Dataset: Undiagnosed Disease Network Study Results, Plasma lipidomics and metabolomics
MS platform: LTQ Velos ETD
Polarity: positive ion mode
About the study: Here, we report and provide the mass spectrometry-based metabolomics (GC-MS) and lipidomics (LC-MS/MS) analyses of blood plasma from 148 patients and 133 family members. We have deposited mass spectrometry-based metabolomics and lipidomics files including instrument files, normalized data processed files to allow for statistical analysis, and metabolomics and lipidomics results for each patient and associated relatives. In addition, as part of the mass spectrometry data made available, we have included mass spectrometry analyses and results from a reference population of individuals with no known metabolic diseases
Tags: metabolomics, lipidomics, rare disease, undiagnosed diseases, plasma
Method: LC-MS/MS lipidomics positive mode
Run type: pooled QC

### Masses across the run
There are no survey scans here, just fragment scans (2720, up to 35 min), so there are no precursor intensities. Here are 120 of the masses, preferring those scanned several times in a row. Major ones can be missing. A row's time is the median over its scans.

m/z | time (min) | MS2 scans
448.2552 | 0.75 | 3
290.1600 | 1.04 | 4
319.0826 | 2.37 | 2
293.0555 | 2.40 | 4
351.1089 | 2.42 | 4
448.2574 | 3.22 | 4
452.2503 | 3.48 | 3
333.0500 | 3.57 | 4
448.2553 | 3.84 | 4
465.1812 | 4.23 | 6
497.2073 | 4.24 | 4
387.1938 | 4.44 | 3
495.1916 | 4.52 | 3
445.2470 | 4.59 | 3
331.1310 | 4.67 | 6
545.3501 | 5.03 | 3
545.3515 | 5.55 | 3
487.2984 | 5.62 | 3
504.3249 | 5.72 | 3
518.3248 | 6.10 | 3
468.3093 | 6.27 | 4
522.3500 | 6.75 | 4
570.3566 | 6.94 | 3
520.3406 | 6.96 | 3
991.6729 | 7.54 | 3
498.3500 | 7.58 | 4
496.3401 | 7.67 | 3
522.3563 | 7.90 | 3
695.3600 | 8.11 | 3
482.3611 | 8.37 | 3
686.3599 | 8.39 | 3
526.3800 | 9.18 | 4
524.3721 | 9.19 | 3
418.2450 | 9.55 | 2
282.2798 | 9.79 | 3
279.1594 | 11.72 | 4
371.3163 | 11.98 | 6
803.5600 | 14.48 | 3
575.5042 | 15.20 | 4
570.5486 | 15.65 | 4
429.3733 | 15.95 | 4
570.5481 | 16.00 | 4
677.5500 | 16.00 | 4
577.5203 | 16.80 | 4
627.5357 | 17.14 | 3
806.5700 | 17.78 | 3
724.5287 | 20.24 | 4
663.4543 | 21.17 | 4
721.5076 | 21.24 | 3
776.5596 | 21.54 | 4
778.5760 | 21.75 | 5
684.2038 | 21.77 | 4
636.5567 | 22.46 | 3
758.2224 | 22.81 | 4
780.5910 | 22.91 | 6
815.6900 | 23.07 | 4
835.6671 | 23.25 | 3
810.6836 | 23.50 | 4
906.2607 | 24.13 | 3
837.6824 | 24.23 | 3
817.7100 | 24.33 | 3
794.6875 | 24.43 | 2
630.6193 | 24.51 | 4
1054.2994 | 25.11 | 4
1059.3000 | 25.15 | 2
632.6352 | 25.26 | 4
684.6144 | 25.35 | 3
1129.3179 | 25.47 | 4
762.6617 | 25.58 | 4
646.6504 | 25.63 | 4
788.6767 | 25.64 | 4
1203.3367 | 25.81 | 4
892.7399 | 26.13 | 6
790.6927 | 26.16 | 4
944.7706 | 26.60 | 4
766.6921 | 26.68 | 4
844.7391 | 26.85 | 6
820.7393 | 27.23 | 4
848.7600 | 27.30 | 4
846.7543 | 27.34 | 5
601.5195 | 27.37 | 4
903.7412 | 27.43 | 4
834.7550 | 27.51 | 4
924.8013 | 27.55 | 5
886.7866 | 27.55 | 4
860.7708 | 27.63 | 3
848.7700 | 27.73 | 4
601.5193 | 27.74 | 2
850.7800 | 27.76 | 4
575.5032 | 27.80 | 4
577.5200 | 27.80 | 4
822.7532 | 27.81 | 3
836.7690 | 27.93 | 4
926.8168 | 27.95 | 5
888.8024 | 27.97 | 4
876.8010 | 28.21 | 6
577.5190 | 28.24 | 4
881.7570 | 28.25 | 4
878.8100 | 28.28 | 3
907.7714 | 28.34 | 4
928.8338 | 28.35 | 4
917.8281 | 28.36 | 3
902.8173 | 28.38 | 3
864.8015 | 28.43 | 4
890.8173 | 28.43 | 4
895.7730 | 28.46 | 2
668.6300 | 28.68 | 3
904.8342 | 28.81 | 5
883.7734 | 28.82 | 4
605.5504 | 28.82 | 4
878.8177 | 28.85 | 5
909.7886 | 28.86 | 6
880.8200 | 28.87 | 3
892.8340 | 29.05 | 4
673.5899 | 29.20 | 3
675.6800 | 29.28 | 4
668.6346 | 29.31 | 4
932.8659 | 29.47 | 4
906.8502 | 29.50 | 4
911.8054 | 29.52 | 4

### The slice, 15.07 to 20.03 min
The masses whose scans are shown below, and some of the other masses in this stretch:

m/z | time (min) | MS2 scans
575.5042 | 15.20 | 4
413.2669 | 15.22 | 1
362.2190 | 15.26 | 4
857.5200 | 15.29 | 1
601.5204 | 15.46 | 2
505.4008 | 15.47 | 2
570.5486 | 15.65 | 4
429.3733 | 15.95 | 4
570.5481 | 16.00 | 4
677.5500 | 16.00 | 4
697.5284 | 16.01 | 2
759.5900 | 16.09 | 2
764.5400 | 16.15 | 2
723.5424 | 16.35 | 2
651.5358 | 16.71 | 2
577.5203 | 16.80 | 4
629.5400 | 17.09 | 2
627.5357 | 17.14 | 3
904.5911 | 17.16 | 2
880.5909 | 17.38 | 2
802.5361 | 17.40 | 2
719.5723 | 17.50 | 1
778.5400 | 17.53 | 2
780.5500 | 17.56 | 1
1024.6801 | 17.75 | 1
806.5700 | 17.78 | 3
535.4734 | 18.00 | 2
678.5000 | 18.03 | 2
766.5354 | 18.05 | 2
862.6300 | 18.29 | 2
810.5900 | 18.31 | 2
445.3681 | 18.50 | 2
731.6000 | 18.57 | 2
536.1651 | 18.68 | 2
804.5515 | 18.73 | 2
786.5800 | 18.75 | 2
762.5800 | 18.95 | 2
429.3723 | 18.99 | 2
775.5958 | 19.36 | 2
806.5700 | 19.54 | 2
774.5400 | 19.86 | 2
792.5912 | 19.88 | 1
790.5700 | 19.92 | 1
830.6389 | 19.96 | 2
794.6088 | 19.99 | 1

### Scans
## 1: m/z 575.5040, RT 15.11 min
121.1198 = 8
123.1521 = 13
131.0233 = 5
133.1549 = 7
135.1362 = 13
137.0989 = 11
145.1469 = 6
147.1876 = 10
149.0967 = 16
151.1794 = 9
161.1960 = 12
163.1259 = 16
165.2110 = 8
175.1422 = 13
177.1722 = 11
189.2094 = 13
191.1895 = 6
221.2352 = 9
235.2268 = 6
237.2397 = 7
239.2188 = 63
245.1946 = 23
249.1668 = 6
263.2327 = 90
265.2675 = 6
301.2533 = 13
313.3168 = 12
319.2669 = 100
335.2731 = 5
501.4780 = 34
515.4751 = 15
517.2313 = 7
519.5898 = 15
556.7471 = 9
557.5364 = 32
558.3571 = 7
Ion formula C37H67O4+; adduct and structure open. This scan alone may not settle the call.

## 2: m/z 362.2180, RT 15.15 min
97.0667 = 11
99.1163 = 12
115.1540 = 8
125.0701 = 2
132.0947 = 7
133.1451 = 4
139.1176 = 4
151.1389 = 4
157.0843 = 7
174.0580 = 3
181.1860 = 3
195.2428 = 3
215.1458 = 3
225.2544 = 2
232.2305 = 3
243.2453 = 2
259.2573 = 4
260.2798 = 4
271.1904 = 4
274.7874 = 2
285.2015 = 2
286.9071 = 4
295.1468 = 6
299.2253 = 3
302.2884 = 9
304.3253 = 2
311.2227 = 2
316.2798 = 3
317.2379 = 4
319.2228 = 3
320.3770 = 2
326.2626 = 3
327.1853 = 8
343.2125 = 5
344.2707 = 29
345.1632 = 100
Ion formula C17H32NO7+; adduct and structure open. This scan alone may not settle the call. Some main peaks are unassigned, so the spectrum may be mixed.

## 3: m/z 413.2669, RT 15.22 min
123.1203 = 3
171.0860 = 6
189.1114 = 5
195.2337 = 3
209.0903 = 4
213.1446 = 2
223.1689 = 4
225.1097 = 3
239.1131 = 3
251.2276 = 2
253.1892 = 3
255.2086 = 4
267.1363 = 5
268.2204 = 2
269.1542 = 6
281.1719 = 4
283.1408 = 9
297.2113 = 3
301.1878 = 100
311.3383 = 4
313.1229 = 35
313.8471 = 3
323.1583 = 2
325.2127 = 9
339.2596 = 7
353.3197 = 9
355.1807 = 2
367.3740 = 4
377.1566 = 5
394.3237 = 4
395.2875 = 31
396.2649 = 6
Best ion formula, uncertain: C24H38NaO4+. This scan alone may not settle the call.

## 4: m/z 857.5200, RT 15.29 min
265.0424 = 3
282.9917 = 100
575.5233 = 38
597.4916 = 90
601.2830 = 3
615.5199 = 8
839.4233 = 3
Best ion formula, uncertain: C43H79NaO13P+. Likely class: Glycerophospholipids. This scan alone may not settle the call.
Peak assignments:
615.5199 C36H71O7+
597.4916 C39H65O4+
575.5233 C34H71O6+

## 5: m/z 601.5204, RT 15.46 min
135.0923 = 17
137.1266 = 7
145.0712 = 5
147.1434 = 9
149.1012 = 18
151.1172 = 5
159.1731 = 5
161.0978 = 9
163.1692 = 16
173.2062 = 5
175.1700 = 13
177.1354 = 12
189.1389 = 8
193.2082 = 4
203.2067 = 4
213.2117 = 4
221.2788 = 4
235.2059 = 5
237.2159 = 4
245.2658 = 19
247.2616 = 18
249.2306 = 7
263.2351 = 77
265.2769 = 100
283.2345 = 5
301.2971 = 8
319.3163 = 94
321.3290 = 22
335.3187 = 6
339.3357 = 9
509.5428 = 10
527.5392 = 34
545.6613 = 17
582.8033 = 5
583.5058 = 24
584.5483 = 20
Best ion formula, uncertain: C39H69O4+.

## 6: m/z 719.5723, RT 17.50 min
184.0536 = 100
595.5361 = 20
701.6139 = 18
Best ion formula, uncertain: C39H80N2O7P+. This scan alone may not settle the call.

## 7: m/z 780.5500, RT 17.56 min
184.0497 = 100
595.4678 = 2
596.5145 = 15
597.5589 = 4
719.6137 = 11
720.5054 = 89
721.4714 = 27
Best ion formula, uncertain: C44H79NO8P+.

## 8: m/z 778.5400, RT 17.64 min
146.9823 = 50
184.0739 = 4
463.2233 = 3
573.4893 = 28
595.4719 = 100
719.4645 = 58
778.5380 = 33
Best ion formula, uncertain: C42H78NNaO8P+. Likely class: Glycerophospholipids.
Peak assignments:
778.5380 C42H78NNaO8P+ precursor
719.4645 C39H69NaO8P+ loss of C3H9N
146.9823 C2H5NaO4P+

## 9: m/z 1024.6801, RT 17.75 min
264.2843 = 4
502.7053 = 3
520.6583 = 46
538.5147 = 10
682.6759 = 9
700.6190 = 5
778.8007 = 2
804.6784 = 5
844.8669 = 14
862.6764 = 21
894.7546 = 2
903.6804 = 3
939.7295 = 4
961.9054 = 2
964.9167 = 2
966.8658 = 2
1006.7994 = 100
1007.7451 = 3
Best ion formula, uncertain: C52H98NO18+. Some main peaks are unassigned, so the spectrum may be mixed.

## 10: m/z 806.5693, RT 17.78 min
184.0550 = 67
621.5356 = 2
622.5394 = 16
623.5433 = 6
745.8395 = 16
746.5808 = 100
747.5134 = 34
Best ion formula, uncertain: C46H81NO8P+.

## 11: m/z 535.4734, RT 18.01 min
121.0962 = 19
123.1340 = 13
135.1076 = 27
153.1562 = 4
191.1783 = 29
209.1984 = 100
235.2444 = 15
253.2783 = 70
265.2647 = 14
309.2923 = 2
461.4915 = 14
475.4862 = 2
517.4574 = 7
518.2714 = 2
Ion formula C34H63O4+; adduct and structure open. This scan alone may not settle the call.

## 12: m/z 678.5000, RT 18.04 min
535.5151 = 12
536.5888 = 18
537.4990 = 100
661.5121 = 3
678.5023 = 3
Likely inorganic or metal-containing ion. This scan alone may not settle the call.

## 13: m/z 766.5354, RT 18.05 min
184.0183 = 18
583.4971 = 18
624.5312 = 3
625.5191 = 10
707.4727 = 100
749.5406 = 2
Best ion formula, uncertain: C41H78NNaO8P+. Some main peaks are unassigned, so the spectrum may be mixed.

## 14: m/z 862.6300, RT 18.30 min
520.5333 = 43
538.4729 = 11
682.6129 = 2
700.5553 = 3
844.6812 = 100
Ion formula C46H88NO13+; adduct and structure open. This scan alone may not settle the call. Some main peaks are unassigned, so the spectrum may be mixed.

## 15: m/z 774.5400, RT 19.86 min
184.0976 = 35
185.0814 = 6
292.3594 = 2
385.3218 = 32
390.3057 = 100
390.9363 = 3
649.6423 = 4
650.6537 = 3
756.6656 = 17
Ion formula C45H77NO7P+; adduct and structure open. Likely class: Glycerophospholipids. This scan alone may not settle the call.
Peak assignments:
185.0814 C9H13O4+
184.0976 C9H14NO3+

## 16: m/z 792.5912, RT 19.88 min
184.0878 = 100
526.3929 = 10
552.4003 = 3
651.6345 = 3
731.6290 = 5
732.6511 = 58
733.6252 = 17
Tentatively the lipid PC 38:4 (C46H84NO8P, [M+H-H2O]+). This scan alone may not settle the call.
Peak assignments:
184.0878 C13H12O+•

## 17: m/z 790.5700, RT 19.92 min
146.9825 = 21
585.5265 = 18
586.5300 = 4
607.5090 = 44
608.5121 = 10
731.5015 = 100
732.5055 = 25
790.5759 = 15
Likely formula C44H82NO7P ([M+Na]+, ion C44H82NNaO7P+). Likely class: Glycerophospholipids.
Peak assignments:
790.5759 C44H82NNaO7P+ precursor
731.5015 C41H73NaO7P+ loss of C3H9N
585.5265 C39H69O3+
146.9825 C2H5NaO4P+

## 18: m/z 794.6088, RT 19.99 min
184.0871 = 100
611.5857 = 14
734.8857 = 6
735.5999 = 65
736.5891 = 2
Tentatively the lipid PC O-38:5 (C46H84NO7P, [M+H]+). This scan alone may not settle the call.

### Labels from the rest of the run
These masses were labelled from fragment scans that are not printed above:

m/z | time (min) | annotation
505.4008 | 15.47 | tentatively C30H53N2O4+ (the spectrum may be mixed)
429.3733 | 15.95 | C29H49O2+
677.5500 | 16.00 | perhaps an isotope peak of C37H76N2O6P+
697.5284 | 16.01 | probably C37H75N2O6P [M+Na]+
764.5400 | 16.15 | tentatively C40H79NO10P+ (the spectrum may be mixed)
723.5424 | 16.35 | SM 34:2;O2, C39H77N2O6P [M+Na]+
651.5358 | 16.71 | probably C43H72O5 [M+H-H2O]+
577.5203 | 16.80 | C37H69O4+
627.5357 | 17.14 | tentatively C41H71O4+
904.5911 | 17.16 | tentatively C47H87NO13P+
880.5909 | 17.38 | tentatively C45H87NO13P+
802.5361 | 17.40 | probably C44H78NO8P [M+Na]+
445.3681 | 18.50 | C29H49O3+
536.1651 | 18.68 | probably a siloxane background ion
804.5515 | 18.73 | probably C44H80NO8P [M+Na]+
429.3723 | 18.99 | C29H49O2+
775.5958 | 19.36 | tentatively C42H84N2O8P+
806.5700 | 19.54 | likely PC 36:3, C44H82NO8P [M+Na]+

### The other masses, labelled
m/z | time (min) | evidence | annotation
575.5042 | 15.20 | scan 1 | probably C37H67O4+
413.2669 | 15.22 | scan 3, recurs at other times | tentatively C24H38NaO4+ (perhaps background, or a peak's tail)
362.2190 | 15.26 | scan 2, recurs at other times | probably C17H32NO7+ (the spectrum may be mixed) (perhaps background, or a peak's tail)
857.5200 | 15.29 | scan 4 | tentatively C43H79NaO13P+
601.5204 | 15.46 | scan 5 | tentatively C39H69O4+
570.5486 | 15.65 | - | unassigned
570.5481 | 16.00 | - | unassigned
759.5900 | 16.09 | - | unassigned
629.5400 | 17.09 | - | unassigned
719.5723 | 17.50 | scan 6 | tentatively C39H80N2O7P+
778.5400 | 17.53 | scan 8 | tentatively C42H78NNaO8P+
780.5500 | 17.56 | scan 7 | tentatively C44H79NO8P+
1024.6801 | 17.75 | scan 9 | tentatively C52H98NO18+ (the spectrum may be mixed)
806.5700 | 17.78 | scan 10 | tentatively C46H81NO8P+
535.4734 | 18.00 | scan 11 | probably C34H63O4+
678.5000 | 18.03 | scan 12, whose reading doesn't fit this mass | unassigned
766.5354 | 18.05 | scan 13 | tentatively C41H78NNaO8P+ (the spectrum may be mixed)
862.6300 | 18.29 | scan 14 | probably C46H88NO13+ (the spectrum may be mixed)
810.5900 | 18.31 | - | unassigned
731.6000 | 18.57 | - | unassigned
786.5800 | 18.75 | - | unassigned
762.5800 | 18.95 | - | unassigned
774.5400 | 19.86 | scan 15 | probably C45H77NO7P+
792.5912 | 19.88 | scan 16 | tentatively PC 38:4, C46H84NO8P [M+H-H2O]+
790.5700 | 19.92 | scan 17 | probably C44H82NO7P [M+Na]+
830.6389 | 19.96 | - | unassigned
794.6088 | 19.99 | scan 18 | tentatively PC O-38:5, C46H84NO7P [M+H]+